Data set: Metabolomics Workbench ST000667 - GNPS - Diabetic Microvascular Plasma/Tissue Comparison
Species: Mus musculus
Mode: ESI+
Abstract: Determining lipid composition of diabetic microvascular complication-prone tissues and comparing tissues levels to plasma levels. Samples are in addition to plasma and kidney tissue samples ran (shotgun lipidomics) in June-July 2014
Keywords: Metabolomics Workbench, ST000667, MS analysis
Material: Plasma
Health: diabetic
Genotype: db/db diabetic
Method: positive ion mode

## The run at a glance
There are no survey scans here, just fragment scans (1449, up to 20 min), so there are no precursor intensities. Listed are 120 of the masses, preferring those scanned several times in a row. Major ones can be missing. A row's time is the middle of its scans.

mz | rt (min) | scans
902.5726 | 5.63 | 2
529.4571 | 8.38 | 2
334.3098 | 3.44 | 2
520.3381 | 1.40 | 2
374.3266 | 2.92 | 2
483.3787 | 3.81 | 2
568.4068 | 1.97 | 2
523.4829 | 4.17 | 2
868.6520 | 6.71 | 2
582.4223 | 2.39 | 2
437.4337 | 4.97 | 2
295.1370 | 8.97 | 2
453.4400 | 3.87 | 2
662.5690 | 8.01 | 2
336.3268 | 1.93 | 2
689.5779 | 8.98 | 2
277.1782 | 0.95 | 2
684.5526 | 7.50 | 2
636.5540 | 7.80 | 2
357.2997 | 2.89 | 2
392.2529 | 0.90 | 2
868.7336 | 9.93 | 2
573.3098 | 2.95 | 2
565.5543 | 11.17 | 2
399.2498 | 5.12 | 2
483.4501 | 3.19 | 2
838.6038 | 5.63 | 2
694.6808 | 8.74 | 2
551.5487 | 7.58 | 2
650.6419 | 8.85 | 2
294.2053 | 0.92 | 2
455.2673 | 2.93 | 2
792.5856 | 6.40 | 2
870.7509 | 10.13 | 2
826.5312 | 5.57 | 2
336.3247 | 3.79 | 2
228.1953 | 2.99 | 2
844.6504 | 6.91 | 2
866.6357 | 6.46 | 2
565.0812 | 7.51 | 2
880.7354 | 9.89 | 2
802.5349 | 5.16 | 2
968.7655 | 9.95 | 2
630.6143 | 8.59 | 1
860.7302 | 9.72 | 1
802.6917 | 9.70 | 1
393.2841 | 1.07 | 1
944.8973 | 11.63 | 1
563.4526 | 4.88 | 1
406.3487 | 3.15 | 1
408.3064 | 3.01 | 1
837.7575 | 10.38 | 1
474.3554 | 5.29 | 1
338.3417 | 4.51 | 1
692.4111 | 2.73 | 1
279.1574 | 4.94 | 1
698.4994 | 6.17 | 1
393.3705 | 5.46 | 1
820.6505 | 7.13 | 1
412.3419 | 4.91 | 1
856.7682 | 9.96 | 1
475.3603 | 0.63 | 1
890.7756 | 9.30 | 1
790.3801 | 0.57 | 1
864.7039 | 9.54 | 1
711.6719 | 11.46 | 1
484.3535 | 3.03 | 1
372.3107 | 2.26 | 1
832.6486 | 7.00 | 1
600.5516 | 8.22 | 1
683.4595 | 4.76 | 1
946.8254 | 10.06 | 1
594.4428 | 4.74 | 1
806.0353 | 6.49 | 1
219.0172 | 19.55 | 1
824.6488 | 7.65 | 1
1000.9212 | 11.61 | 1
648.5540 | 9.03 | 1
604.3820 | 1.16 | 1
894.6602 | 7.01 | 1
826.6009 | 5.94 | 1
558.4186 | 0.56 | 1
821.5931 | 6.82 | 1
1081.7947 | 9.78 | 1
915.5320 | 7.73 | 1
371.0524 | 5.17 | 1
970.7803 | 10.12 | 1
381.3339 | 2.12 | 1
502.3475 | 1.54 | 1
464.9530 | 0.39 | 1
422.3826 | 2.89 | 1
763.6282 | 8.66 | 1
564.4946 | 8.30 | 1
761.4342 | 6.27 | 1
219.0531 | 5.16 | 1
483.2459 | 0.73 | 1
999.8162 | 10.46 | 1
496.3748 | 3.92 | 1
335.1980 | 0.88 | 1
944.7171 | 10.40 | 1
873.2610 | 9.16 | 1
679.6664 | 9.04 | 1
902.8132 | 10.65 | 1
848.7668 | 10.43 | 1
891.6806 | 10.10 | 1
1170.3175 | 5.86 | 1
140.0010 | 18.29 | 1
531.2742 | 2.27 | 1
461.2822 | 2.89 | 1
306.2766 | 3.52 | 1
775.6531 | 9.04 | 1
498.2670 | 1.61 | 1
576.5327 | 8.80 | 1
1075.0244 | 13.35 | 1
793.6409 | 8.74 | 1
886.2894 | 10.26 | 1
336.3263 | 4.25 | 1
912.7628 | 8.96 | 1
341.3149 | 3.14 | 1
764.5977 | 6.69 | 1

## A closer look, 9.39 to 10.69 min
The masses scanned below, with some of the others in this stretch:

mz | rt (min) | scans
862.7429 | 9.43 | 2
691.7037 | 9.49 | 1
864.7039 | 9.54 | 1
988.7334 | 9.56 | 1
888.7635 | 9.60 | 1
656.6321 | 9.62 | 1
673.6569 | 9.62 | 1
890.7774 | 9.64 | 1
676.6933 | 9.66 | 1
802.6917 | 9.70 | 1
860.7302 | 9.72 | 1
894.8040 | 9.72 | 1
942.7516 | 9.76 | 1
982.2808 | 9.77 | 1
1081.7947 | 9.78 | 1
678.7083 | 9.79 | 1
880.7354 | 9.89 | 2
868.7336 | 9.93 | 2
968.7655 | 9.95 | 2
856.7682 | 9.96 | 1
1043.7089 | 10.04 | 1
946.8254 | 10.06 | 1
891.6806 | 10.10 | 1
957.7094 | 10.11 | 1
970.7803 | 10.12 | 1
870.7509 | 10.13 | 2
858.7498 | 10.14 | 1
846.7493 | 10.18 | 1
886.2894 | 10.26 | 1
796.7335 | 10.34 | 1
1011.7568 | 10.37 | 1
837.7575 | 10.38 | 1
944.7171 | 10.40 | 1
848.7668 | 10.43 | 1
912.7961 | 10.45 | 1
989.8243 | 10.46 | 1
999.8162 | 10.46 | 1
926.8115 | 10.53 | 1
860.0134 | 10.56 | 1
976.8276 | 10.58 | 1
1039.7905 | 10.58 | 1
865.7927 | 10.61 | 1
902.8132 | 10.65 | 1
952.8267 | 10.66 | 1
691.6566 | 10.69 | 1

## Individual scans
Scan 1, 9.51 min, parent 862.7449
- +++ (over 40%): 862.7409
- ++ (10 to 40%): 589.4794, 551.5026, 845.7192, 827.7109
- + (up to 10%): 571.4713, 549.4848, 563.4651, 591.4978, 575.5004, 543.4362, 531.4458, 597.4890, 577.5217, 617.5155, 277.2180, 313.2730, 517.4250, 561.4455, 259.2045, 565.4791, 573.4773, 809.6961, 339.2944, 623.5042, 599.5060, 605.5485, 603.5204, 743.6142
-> Losses from the precursor: NH3 to 845.7192, H2O + NH3 to 827.7109.

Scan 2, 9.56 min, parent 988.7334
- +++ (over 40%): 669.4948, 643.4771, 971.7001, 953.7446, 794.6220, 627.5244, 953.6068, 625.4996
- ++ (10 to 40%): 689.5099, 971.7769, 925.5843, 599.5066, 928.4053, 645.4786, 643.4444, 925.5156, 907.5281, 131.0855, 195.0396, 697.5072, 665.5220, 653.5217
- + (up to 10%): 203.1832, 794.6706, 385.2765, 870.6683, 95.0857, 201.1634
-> Small ions: 131.0855 C10H11+, 95.0857 C7H11+.

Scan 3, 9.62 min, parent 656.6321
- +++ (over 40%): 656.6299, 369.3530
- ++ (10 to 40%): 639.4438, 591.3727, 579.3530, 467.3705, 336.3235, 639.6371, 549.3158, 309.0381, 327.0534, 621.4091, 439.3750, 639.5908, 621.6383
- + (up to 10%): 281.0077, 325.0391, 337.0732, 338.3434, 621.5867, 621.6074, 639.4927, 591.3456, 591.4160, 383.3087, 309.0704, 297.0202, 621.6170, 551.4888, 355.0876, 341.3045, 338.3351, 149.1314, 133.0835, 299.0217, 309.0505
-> Tentative composition C44H82NO2+.

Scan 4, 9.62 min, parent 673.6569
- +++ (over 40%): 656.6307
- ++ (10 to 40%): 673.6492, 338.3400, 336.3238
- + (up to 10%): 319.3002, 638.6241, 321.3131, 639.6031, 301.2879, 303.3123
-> Tentative composition C44H85N2O2+. Another ion of the same compound would help confirm this.
Annotated peaks:
  319.3002 = C22H39O+
  321.3131 = C22H41O+
  336.3238 = C22H42NO+
  338.3400 = C22H44NO+
  638.6241 = C44H80NO+ loss of H2O + NH3
  656.6307 = C44H82NO2+ loss of NH3

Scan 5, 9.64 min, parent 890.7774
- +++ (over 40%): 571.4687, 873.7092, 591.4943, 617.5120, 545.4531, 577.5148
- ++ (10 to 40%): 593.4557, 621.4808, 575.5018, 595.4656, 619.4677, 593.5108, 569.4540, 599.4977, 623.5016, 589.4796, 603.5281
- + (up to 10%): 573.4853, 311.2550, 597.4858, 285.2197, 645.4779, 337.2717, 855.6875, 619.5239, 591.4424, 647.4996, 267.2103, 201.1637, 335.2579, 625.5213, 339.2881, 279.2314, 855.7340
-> The ion is C55H104NO7+. This scan alone may not settle the call.

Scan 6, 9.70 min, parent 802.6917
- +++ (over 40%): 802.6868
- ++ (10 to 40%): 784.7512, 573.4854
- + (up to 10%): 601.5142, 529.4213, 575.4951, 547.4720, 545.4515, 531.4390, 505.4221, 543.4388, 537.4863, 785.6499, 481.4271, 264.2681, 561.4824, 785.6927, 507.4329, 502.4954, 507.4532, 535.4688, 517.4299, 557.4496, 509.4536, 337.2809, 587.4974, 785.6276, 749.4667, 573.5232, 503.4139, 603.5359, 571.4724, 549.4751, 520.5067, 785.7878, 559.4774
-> Tentative composition C50H92NO6+.

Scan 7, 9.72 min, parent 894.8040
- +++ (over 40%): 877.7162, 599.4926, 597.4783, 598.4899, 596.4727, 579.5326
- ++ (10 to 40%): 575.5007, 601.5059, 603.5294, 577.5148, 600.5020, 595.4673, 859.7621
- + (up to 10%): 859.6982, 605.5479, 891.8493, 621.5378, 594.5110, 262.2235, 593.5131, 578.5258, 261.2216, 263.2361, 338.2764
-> Tentative composition C55H108NO7+. This scan alone may not settle the call.

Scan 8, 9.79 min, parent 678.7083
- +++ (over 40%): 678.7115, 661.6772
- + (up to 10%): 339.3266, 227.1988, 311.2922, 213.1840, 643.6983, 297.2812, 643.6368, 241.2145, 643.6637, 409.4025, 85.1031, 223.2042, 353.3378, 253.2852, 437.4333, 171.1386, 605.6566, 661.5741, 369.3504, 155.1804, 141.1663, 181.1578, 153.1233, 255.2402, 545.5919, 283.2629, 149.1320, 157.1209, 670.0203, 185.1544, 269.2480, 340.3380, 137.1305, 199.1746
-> Tentative composition C45H92NO2+.

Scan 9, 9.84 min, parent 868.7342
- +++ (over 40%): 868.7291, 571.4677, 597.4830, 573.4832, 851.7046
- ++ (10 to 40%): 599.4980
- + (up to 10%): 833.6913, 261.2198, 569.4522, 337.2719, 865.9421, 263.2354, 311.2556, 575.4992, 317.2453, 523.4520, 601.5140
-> Precursor ion composition C55H98NO6+; no structure assigned.
Annotated peaks:
  261.2198 = C18H29O+
  868.7291 = precursor

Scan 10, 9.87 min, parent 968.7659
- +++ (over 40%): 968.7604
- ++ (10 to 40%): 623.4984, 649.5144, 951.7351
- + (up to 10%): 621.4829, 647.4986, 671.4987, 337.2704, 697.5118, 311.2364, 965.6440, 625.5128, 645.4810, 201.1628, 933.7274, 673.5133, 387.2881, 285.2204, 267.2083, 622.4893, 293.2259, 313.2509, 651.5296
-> Precursor ion composition C63H102NO6+; no structure assigned.
Annotated peaks:
  311.2364 = C22H31O+
  968.7604 = precursor

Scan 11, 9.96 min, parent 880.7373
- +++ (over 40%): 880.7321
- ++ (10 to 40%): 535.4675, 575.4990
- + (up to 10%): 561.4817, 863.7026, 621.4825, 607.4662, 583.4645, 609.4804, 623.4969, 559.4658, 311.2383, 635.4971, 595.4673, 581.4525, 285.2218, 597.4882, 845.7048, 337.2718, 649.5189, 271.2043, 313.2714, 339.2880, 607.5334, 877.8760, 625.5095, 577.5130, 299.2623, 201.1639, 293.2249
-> Tentative composition C56H98NO6+. This scan alone may not settle the call.

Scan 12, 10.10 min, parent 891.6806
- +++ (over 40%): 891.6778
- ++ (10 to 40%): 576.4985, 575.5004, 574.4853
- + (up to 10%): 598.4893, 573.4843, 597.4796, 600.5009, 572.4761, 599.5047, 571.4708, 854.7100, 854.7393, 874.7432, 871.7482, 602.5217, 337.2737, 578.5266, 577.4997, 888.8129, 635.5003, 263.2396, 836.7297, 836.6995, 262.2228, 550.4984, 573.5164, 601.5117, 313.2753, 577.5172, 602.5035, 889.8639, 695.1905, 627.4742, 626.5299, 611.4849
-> The ion is C55H96KO6+. Another ion of the same compound would help confirm this.
Annotated peaks:
  313.2753 = C19H37O3+
  337.2737 = C21H37O3+
  571.4708 = C37H63O4+
  572.4761 = C37H64O4+•
  573.4843 = C37H65O4+
  574.4853 = C39H67K+•
  575.5004 = C37H67O4+
  577.5172 = C37H69O4+
  597.4796 = C41H66K+
  598.4893 = C41H67K+•
  599.5047 = C39H67O4+
  600.5009 = C41H69K+•
  602.5217 = C41H71K+•
  627.4742 = C38H68KO4+
  891.6778 = precursor

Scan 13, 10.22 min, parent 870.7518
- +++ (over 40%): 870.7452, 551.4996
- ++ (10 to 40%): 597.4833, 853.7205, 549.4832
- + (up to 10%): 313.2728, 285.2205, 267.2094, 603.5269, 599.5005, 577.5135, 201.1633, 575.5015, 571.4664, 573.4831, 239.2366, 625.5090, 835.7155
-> The ion is best explained as C55H100NO6+.
Annotated peaks:
  267.2094 = C20H27+
  285.2205 = C20H29O+
  313.2728 = C19H37O3+
  551.4996 = C35H67O4+
  599.5005 = C39H67O4+
  870.7452 = precursor

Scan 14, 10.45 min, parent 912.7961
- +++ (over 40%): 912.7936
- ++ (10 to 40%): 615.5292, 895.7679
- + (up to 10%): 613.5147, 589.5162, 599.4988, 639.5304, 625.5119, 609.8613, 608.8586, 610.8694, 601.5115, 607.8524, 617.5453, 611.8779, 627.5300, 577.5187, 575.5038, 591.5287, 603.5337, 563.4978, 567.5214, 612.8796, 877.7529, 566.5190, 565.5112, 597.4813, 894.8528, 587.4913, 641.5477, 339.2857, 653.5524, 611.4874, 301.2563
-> Level 4: C58H106NO6+.
Annotated peaks:
  575.5038 = C37H67O4+
  577.5187 = C37H69O4+
  589.5162 = C38H69O4+
  603.5337 = C39H71O4+
  639.5304 = C42H71O4+
  641.5477 = C42H73O4+
  653.5524 = C43H73O4+
  912.7936 = precursor

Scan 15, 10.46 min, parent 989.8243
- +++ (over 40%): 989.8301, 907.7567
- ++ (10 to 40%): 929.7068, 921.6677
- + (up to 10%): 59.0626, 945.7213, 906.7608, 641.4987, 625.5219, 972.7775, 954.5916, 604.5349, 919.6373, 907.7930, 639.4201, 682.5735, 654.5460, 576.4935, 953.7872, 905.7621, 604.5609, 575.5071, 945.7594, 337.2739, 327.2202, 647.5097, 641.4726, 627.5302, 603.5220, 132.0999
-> Tentative composition C63H109N2O6+. Another ion of the same compound would help confirm this.
Annotated peaks:
  654.5460 = C42H72NO4+
  682.5735 = C44H76NO4+
  907.7567 = C62H99O4+
  989.8301 = precursor

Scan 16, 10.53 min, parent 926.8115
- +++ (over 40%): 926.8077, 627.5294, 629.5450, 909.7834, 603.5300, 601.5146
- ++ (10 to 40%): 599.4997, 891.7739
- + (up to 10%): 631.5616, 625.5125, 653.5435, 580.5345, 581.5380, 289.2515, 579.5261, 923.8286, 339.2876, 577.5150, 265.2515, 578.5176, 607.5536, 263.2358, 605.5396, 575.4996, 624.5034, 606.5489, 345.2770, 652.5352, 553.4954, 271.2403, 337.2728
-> Tentative composition C59H106NO6+. What was isolated is the M+2 isotope of that ion.

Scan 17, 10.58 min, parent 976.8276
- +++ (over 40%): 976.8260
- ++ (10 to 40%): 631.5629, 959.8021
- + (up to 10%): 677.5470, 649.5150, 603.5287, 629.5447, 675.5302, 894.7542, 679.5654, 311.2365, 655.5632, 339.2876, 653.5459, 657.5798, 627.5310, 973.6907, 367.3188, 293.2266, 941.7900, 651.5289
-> Lipid: TG 60:8 (C63H106O6, [M+NH4]+).
Annotated peaks:
  311.2365 = C22H31O+
  339.2876 = C21H39O3+
  631.5629 = C41H75O4+
  649.5150 = C43H69O4+
  655.5632 = C43H75O4+
  675.5302 = C45H71O4+
  677.5470 = C45H73O4+
  679.5654 = C45H75O4+
  894.7542 = C57H100NO6+ loss of C6H10
  959.8021 = C63H107O6+ loss of NH3
  976.8260 = precursor

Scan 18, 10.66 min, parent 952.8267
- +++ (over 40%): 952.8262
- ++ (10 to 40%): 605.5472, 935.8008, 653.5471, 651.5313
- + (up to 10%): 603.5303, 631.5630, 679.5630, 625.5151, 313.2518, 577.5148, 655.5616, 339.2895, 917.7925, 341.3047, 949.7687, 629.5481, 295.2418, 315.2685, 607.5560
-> Level 3: TG 58:6 | C61H106O6 | [M+NH4]+.
Annotated peaks:
  295.2418 = C22H31+
  313.2518 = C22H33O+
  339.2895 = C21H39O3+
  341.3047 = C21H41O3+
  605.5472 = C39H73O4+
  625.5151 = C41H69O4+
  629.5481 = C41H73O4+
  631.5630 = C41H75O4+
  651.5313 = C43H71O4+
  653.5471 = C43H73O4+
  655.5616 = C43H75O4+
  679.5630 = C45H75O4+
  917.7925 = C61H105O5+ loss of H2O + NH3
  935.8008 = C61H107O6+ loss of NH3
  952.8262 = precursor

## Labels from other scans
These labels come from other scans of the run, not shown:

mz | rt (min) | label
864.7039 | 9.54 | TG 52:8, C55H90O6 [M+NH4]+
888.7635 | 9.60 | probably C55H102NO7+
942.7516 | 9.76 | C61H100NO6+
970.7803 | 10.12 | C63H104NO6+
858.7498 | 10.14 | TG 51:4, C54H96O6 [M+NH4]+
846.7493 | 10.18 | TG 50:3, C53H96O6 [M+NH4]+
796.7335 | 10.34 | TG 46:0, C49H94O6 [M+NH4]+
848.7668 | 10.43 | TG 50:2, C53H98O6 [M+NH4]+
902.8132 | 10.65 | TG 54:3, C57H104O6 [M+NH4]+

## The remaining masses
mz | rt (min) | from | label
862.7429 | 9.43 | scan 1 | unknown
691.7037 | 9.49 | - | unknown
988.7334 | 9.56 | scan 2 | unknown
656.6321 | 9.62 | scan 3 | tentatively C44H82NO2+
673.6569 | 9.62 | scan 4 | tentatively C44H85N2O2+
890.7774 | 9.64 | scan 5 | probably C55H104NO7+
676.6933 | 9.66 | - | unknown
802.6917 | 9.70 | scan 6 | tentatively C50H92NO6+
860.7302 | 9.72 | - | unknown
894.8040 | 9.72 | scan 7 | tentatively C55H108NO7+
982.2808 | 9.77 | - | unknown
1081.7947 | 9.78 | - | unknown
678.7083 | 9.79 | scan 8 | tentatively C45H92NO2+
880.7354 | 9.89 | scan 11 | tentatively C56H98NO6+
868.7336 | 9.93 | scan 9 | C55H98NO6+
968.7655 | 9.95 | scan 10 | C63H102NO6+
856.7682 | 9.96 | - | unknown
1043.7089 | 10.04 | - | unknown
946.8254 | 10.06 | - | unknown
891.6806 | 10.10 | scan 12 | probably C55H96KO6+
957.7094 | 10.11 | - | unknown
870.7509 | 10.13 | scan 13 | C55H100NO6+
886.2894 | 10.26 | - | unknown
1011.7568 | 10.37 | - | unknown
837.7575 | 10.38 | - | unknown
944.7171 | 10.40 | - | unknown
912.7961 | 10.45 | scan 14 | C58H106NO6+
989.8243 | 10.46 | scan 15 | tentatively C63H109N2O6+
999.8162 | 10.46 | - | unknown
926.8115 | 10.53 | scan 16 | perhaps an isotope peak of C59H106NO6+
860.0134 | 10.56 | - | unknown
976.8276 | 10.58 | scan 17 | TG 60:8, C63H106O6 [M+NH4]+
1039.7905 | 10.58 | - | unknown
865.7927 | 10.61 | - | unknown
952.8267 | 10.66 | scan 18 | TG 58:6, C61H106O6 [M+NH4]+
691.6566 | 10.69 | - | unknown